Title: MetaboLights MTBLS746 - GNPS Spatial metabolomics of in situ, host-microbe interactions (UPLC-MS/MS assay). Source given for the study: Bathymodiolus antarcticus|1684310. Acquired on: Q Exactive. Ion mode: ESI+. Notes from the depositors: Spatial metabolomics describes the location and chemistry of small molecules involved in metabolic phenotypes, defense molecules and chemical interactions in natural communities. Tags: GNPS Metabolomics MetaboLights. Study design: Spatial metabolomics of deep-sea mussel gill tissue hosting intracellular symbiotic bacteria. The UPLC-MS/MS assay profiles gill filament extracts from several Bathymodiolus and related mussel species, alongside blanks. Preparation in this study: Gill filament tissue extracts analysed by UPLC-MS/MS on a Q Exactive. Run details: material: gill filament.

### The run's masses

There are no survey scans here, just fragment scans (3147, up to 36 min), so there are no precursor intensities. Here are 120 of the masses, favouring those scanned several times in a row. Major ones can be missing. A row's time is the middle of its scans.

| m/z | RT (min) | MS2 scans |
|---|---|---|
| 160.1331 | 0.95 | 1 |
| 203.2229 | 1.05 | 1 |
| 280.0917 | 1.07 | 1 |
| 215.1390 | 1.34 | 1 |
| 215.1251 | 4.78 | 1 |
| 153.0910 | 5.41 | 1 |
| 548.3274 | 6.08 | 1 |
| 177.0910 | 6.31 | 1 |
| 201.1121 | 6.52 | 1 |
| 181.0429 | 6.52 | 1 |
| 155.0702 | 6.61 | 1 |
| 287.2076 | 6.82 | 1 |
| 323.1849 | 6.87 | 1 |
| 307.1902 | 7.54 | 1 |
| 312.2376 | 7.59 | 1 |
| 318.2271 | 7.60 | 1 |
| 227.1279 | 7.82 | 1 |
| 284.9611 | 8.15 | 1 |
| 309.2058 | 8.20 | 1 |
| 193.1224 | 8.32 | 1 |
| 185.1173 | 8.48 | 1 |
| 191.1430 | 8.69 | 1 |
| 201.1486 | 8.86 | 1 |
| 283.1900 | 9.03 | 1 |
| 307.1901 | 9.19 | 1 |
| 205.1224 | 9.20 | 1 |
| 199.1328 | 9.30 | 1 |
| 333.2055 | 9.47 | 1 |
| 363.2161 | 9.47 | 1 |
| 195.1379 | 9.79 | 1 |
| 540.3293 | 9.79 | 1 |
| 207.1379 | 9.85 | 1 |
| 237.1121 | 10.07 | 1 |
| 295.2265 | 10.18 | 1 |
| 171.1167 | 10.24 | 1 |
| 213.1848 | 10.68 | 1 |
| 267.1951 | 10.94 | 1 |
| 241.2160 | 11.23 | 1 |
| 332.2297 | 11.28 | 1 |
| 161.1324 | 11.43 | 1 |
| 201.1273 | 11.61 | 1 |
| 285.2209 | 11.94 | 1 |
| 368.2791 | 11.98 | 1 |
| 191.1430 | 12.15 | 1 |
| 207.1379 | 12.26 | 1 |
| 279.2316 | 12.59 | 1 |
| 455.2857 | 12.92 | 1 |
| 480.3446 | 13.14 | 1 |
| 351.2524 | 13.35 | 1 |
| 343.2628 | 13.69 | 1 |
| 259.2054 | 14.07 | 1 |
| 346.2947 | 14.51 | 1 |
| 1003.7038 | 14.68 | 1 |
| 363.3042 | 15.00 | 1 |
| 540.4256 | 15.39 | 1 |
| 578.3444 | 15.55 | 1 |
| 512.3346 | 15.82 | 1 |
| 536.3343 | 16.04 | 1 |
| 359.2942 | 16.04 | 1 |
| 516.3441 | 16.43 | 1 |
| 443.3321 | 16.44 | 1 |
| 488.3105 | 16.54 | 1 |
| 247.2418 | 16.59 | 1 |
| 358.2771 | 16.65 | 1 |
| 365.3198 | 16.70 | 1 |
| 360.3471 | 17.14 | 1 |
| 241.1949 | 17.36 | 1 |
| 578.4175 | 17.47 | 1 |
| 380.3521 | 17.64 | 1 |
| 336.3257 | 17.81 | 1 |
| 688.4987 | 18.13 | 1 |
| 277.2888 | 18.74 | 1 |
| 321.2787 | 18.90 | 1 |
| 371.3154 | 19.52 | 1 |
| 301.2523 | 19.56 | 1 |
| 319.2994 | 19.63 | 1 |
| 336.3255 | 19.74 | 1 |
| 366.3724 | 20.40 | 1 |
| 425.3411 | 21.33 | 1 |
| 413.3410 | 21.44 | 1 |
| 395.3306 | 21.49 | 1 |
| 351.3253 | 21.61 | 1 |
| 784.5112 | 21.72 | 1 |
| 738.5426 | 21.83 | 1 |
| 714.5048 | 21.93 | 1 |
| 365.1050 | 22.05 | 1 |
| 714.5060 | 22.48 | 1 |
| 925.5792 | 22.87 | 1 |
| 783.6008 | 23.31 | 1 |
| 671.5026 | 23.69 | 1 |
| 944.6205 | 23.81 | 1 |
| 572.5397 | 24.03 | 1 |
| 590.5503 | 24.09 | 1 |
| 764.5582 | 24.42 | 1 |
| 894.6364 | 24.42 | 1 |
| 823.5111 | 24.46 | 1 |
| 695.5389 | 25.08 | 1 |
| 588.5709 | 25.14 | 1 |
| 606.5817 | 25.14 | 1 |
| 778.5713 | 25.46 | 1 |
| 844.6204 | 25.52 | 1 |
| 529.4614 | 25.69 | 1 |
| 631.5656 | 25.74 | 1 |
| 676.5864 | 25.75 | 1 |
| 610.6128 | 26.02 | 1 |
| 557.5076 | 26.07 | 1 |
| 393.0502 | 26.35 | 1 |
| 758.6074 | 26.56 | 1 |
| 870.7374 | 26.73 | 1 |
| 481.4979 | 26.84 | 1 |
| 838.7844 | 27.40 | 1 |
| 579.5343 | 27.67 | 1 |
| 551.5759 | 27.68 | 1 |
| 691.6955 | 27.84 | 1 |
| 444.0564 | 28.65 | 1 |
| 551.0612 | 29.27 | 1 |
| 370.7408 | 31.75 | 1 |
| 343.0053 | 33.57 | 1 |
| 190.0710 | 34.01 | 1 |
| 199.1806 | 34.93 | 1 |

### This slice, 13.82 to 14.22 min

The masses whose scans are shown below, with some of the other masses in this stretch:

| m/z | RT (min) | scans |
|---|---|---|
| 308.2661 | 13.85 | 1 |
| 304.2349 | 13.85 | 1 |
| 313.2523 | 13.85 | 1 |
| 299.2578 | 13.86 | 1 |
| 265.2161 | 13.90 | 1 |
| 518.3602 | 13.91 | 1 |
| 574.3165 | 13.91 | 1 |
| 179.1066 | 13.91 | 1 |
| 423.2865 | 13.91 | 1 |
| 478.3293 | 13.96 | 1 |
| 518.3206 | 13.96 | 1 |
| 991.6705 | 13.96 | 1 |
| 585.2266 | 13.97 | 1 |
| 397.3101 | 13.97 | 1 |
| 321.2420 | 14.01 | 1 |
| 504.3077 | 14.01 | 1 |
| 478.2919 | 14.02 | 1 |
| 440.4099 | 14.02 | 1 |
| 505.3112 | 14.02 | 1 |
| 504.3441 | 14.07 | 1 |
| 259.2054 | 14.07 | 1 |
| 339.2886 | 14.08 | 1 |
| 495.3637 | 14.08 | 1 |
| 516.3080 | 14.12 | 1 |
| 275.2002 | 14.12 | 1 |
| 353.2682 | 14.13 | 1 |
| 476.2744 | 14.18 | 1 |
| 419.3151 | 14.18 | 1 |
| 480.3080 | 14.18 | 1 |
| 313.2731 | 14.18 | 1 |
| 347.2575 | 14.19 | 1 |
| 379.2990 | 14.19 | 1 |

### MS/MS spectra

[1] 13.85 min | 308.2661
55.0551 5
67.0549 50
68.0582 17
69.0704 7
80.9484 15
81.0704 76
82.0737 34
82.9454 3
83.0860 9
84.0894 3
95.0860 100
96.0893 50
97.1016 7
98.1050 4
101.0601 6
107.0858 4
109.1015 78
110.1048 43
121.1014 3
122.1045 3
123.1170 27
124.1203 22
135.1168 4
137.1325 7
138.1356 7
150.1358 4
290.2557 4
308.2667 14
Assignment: Fragments with one fitting formula: 101.0601 C5H9O2+, 97.1016 C7H13+, 95.0860 C7H11+, 83.0860 C6H11+, 81.0704 C6H9+, 69.0704 C5H9+, 67.0549 C5H7+.

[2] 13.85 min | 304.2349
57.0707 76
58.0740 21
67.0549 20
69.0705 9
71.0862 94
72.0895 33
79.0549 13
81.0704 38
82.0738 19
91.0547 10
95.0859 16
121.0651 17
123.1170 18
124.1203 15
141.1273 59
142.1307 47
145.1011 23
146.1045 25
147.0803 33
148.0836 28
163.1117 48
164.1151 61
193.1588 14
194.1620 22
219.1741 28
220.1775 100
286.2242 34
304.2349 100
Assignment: Mass differences fit H2O to 286.2242. Fragments with one fitting formula: 141.1273 C9H17O+, 123.1170 C9H15+, 95.0859 C7H11+, 91.0547 C7H7+, 81.0704 C6H9+, 79.0549 C6H7+, 71.0862 C5H11+, 69.0705 C5H9+, 67.0549 C5H7+.

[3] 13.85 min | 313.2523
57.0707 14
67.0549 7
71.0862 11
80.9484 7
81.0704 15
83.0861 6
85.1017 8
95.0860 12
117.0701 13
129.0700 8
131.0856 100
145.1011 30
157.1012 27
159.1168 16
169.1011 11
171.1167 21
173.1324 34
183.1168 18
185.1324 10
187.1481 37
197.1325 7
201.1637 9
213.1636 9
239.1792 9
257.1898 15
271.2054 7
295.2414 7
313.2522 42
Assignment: Composition C22H33O+; not identified further.
Annotated peaks: 313.2522: C22H33O+ (precursor); 271.2054: C19H27O+ (C3H6 lost); 257.1898: C18H25O+ (C4H8 lost); 239.1792: C18H23+ (C4H10O lost); 213.1636: C16H21+; 201.1637: C15H21+; 197.1325: C15H17+; 187.1481: C14H19+; 185.1324: C14H17+; 183.1168: C14H15+; 173.1324: C13H17+; 171.1167: C13H15+; 169.1011: C13H13+; 159.1168: C12H15+; 157.1012: C12H13+; 145.1011: C11H13+; 131.0856: C10H11+; 129.0700: C10H9+; 117.0701: C9H9+; 95.0860: C7H11+; 85.1017: C6H13+; 83.0861: C6H11+; 81.0704: C6H9+; 71.0862: C5H11+; 67.0549: C5H7+; 57.0707: C4H9+

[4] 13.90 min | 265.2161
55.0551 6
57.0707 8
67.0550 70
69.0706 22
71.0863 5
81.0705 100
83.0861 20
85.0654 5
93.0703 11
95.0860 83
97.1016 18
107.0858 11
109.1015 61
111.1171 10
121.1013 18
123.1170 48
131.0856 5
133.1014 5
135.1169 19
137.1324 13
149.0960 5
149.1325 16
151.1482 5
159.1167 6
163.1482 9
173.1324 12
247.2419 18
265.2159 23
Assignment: Composition C17H29O2+; not identified further. Class: Fatty Acyls.
Annotated peaks: 265.2159: C17H29O2+ (precursor); 163.1482: C12H19+; 151.1482: C11H19+; 149.1325: C11H17+; 149.0960: C10H13O+; 137.1324: C10H17+; 135.1169: C10H15+; 133.1014: C10H13+; 131.0856: C10H11+; 123.1170: C9H15+; 111.1171: C8H15+; 109.1015: C8H13+; 107.0858: C8H11+; 97.1016: C7H13+; 95.0860: C7H11+; 93.0703: C7H9+; 85.0654: C5H9O+; 83.0861: C6H11+; 81.0705: C6H9+; 71.0863: C5H11+; 69.0706: C5H9+; 67.0550: C5H7+; 57.0707: C4H9+; 55.0551: C4H7+

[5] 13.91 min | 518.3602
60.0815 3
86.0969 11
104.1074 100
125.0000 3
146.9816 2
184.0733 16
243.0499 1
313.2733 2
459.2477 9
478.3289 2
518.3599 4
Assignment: A weak lead: LPC O-19:3, C27H52NO6P, [M+H]+.
Annotated peaks: 518.3599: C27H53NO6P+ (precursor); 184.0733: C5H15NO4P+; 104.1074: C5H14NO+; 86.0969: C5H12N+

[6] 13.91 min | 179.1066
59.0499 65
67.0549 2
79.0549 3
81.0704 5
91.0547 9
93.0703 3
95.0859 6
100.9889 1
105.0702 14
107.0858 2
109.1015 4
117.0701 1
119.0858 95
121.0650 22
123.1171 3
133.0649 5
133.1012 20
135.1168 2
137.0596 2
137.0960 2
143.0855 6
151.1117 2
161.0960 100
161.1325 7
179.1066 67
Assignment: Likely formula C11H14O2 ([M+H]+, ion C11H15O2+).
Annotated peaks: 179.1066: C11H15O2+ (precursor); 161.0960: C11H13O+ (H2O lost); 143.0855: C11H11+ (2 H2O lost); 133.1012: C10H13+ (CH2O2 lost); 133.0649: C9H9O+ (C2H6O lost); 121.0650: C8H9O+ (C3H6O lost); 119.0858: C9H11+ (C2H4O2 lost); 109.1015: C8H13+ (C3H2O2 lost); 105.0702: C8H9+ (C3H6O2 lost); 95.0859: C7H11+ (C4H4O2 lost); 91.0547: C7H7+ (C4H8O2 lost); 81.0704: C6H9+ (C5H6O2 lost); 59.0499: C3H7O+
Ranked candidates for C11H14O2 [M+H]+: 1-[4-(2-hydroxypropan-2-yl)phenyl]ethanone, CC(=O)c1ccc(C(C)(C)O)cc1: 31%; 1-[3-(2-hydroxypropan-2-yl)phenyl]ethanone, CC(=O)c1cccc(C(C)(C)O)c1: 8%; something else: 61%

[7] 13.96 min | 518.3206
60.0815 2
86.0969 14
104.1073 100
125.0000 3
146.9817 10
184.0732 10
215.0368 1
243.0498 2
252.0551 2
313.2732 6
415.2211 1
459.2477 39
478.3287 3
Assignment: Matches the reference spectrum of LPC 16:0: C24H50NO7P, ion [M+Na]+. Branching and the place of the chain on the backbone are not determined.
Annotated peaks: 146.9817: C2H5NaO4P+; 104.1073: C5H14NO+; 86.0969: C5H12N+

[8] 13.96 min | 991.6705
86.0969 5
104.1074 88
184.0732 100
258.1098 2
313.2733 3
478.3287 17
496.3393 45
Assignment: Comes out with scan 7, and the two masses fit one molecule, C24H50NO7P, as [M+Na]+ there and [2M+H]+ here. The ion is then C48H101N2O14P2+.
Annotated peaks: 478.3287: C28H46O6+•; 184.0732: C5H15NO4P+; 104.1074: C5H14NO+; 86.0969: C5H12N+

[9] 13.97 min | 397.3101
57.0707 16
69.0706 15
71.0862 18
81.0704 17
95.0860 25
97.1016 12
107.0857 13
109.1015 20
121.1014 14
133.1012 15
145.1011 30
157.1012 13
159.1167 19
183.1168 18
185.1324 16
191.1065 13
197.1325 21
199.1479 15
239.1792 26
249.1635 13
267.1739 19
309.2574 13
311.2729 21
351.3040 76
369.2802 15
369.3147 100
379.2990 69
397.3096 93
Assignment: Composition C27H41O2+; not identified further. Class: Steroids and steroid derivatives.
Annotated peaks: 397.3096: C27H41O2+ (precursor); 369.2802: C25H37O2+ (C2H4 lost); 239.1792: C18H23+; 199.1479: C15H19+; 197.1325: C15H17+; 191.1065: C12H15O2+; 185.1324: C14H17+; 183.1168: C14H15+; 159.1167: C12H15+; 157.1012: C12H13+; 145.1011: C11H13+; 133.1012: C10H13+; 109.1015: C8H13+; 107.0857: C8H11+; 97.1016: C7H13+; 95.0860: C7H11+; 81.0704: C6H9+; 71.0862: C5H11+; 69.0706: C5H9+; 57.0707: C4H9+

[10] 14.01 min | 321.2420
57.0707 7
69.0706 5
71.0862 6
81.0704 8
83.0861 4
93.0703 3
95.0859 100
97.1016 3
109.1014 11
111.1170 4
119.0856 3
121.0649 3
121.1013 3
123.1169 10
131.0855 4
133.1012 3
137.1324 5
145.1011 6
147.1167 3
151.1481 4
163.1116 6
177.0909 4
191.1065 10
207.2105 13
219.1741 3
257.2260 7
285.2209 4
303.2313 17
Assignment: Likely formula C20H32O3 ([M+H]+, ion C20H33O3+).
Annotated peaks: 207.2105: C15H27+; 191.1065: C12H15O2+; 163.1116: C11H15O+; 145.1011: C11H13+; 137.1324: C10H17+; 131.0855: C10H11+; 123.1169: C9H15+; 111.1170: C8H15+; 109.1014: C8H13+; 95.0859: C7H11+; 83.0861: C6H11+; 81.0704: C6H9+; 71.0862: C5H11+; 69.0706: C5H9+; 57.0707: C4H9+

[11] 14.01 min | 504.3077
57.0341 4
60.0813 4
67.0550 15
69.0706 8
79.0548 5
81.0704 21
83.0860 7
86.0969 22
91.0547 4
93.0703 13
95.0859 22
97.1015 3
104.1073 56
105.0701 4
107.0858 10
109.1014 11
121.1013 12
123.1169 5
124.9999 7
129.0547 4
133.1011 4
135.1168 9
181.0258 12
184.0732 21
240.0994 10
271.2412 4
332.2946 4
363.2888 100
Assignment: Composition C25H47NO7P+; not identified further.
Annotated peaks: 332.2946: C22H38NO+; 240.0994: C8H19NO5P+; 184.0732: C5H15NO4P+; 181.0258: C5H10O5P+; 135.1168: C10H15+; 129.0547: C6H9O3+; 124.9999: C2H6O4P+; 123.1169: C9H15+; 109.1014: C8H13+; 107.0858: C8H11+; 104.1073: C5H14NO+; 95.0859: C7H11+; 93.0703: C7H9+; 86.0969: C5H12N+; 83.0860: C6H11+; 81.0704: C6H9+; 79.0548: C6H7+; 69.0706: C5H9+; 67.0550: C5H7+; 57.0341: C3H5O+

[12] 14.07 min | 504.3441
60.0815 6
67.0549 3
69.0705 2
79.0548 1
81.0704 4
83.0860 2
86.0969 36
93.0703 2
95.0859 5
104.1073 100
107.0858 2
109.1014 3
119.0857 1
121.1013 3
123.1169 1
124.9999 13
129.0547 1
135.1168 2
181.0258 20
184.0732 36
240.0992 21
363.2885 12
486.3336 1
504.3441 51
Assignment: Likely formula C26H50NO6P ([M+H]+, ion C26H51NO6P+). Class: Glycerophospholipids.
Annotated peaks: 504.3441: C26H51NO6P+ (precursor); 184.0732: C5H15NO4P+; 181.0258: C5H10O5P+; 124.9999: C2H6O4P+; 104.1073: C5H14NO+; 95.0859: C7H11+; 86.0969: C5H12N+; 81.0704: C6H9+; 60.0815: C3H10N+

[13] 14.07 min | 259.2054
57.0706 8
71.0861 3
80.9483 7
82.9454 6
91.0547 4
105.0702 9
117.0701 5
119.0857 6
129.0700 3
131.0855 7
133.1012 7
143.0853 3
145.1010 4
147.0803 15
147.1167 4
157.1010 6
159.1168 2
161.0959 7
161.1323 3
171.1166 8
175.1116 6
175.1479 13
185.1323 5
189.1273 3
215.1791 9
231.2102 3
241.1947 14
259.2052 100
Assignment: Composition C18H27O+; not identified further. Class: Fatty Acyls.
Annotated peaks: 259.2052: C18H27O+ (precursor); 241.1947: C18H25+ (H2O lost); 215.1791: C16H23+ (C2H4O lost); 189.1273: C13H17O+ (C5H10 lost); 185.1323: C14H17+ (C4H10O lost); 175.1479: C13H19+ (C5H8O lost); 175.1116: C12H15O+ (C6H12 lost); 171.1166: C13H15+ (C5H12O lost); 161.1323: C12H17+ (C6H10O lost); 161.0959: C11H13O+ (C7H14 lost); 159.1168: C12H15+; 157.1010: C12H13+; 147.1167: C11H15+; 147.0803: C10H11O+; 145.1010: C11H13+; 143.0853: C11H11+; 133.1012: C10H13+; 131.0855: C10H11+; 129.0700: C10H9+; 119.0857: C9H11+; 117.0701: C9H9+; 105.0702: C8H9+; 91.0547: C7H7+; 71.0861: C5H11+; 57.0706: C4H9+

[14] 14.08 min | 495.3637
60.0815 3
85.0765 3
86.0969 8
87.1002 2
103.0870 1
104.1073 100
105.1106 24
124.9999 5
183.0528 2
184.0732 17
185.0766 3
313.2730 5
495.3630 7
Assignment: Fragments with one fitting formula: 104.1073 C5H14NO+, 86.0969 C5H12N+. Commonly read as 104.1073 (choline), though other structures fit.

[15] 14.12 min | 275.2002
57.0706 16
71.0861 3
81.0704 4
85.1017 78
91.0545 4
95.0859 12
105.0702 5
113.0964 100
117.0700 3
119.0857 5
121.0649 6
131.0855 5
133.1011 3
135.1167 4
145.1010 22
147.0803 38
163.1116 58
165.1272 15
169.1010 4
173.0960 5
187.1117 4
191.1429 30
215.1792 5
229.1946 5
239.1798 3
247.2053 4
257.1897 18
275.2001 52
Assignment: Composition C18H27O2+; not identified further.
Annotated peaks: 275.2001: C18H27O2+ (precursor); 257.1897: C18H25O+ (H2O lost); 215.1792: C16H23+ (C2H4O2 lost); 191.1429: C13H19O+ (C5H8O lost); 173.0960: C12H13O+; 165.1272: C11H17O+; 163.1116: C11H15O+; 147.0803: C10H11O+; 145.1010: C11H13+; 131.0855: C10H11+; 121.0649: C8H9O+; 119.0857: C9H11+; 113.0964: C7H13O+; 105.0702: C8H9+; 95.0859: C7H11+; 91.0545: C7H7+; 85.1017: C6H13+; 81.0704: C6H9+; 57.0706: C4H9+

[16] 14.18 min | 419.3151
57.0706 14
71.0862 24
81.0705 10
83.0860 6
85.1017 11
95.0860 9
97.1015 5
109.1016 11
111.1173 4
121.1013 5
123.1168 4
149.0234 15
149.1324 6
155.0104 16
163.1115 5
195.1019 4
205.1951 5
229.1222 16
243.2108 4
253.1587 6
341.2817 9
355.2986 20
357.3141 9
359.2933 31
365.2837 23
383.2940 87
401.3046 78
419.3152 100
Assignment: Best ion formula, uncertain: C26H43O4+.

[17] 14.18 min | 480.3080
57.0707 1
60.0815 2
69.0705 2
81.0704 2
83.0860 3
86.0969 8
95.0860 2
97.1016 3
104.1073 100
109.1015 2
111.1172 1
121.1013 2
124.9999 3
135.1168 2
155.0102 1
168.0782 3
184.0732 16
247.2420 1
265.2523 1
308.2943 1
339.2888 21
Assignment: Composition C23H47NO7P+; not identified further.
Annotated peaks: 184.0732: C5H15NO4P+; 104.1073: C5H14NO+; 86.0969: C5H12N+

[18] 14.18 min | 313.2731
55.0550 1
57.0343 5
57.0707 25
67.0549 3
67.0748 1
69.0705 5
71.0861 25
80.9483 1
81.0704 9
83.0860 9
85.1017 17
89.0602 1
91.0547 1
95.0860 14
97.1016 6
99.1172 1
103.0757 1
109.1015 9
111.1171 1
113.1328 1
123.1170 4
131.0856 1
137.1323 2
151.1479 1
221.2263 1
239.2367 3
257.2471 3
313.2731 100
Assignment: Composition C19H37O3+; not identified further.
Annotated peaks: 313.2731: C19H37O3+ (precursor); 239.2367: C16H31O+ (C3H6O2 lost); 137.1323: C10H17+; 123.1170: C9H15+; 111.1171: C8H15+; 109.1015: C8H13+; 103.0757: C5H11O2+; 99.1172: C7H15+; 97.1016: C7H13+; 95.0860: C7H11+; 91.0547: C7H7+; 85.1017: C6H13+; 83.0860: C6H11+; 81.0704: C6H9+; 71.0861: C5H11+; 69.0705: C5H9+; 67.0549: C5H7+; 57.0707: C4H9+; 57.0343: C3H5O+; 55.0550: C4H7+

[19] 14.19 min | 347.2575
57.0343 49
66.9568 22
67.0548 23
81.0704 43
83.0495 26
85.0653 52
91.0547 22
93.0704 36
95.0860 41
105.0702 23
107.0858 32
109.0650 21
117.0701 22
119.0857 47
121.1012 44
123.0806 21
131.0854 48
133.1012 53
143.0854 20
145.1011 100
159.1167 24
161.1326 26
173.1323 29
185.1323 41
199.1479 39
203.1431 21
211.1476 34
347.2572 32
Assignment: Composition C22H35O3+; not identified further.
Annotated peaks: 347.2572: C22H35O3+ (precursor); 203.1431: C14H19O+; 199.1479: C15H19+; 185.1323: C14H17+; 173.1323: C13H17+; 161.1326: C12H17+; 159.1167: C12H15+; 145.1011: C11H13+; 143.0854: C11H11+; 133.1012: C10H13+; 131.0854: C10H11+; 123.0806: C8H11O+; 119.0857: C9H11+; 117.0701: C9H9+; 109.0650: C7H9O+; 107.0858: C8H11+; 105.0702: C8H9+; 95.0860: C7H11+; 93.0704: C7H9+; 91.0547: C7H7+; 85.0653: C5H9O+; 83.0495: C5H7O+; 81.0704: C6H9+; 67.0548: C5H7+; 57.0343: C3H5O+

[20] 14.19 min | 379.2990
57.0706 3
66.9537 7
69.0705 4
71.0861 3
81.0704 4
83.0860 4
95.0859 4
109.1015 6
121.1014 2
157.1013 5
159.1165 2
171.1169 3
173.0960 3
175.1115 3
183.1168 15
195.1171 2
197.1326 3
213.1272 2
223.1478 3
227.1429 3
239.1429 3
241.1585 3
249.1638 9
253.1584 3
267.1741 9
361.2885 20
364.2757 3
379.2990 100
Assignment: Likely formula C27H42O3 ([M+H-2H2O]+, ion C27H39O+).
Annotated peaks: 379.2990: C27H39O+ (precursor); 267.1741: C19H23O+; 253.1584: C18H21O+; 249.1638: C19H21+; 241.1585: C17H21O+; 239.1429: C17H19O+; 227.1429: C16H19O+; 223.1478: C17H19+; 213.1272: C15H17O+; 197.1326: C15H17+; 195.1171: C15H15+; 183.1168: C14H15+; 175.1115: C12H15O+; 173.0960: C12H13O+; 171.1169: C13H15+; 159.1165: C12H15+; 157.1013: C12H13+; 109.1015: C8H13+; 95.0859: C7H11+; 83.0860: C6H11+; 81.0704: C6H9+; 71.0861: C5H11+; 69.0705: C5H9+; 57.0706: C4H9+

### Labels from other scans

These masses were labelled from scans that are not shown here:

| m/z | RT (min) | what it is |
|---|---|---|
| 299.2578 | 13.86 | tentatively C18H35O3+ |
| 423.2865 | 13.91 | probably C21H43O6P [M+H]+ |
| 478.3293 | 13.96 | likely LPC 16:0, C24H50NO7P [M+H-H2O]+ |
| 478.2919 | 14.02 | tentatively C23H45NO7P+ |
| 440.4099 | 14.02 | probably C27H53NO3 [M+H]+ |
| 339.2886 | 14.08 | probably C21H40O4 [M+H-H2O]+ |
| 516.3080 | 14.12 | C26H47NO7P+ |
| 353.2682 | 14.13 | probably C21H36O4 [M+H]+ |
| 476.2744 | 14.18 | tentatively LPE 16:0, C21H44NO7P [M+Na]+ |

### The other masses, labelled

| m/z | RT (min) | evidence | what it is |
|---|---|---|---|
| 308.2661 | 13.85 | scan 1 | unknown |
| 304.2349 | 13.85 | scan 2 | unknown |
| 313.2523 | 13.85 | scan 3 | C22H33O+ |
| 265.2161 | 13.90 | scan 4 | C17H29O2+ |
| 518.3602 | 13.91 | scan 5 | tentatively LPC O-19:3, C27H52NO6P [M+H]+ |
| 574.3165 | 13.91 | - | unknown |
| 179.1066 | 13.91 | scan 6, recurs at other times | probably C11H14O2 [M+H]+ (perhaps background, or a peak's tail) |
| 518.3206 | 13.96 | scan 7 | putatively LPC 16:0, C24H50NO7P [M+Na]+ |
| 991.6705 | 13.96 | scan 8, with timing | probably [2M+H]+ of the molecule that gives 518.3206 (putatively LPC 16:0) |
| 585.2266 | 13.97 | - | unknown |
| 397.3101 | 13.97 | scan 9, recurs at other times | C27H41O2+ (perhaps background, or a peak's tail) |
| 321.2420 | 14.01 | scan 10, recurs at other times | probably C20H32O3 [M+H]+ (perhaps background, or a peak's tail) |
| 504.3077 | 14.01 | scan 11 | C25H47NO7P+ |
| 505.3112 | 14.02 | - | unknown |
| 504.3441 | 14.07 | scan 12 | probably C26H50NO6P [M+H]+ |
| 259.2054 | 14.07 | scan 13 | C18H27O+ |
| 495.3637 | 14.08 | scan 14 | unknown |
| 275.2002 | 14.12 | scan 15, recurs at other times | C18H27O2+ (perhaps background, or a peak's tail) |
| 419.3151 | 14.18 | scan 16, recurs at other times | tentatively C26H43O4+ (perhaps background, or a peak's tail) |
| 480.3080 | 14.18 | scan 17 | C23H47NO7P+ |
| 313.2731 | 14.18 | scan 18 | C19H37O3+ |
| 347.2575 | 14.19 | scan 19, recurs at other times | C22H35O3+ (perhaps background, or a peak's tail) |
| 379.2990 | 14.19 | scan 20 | probably C27H42O3 [M+H-2H2O]+ |

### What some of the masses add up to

- At 13.96 min, 2 masses probably come from one molecule, putatively LPC 16:0 (C24H50NO7P): 518.3206 [M+Na]+ and 991.6705 [2M+H]+.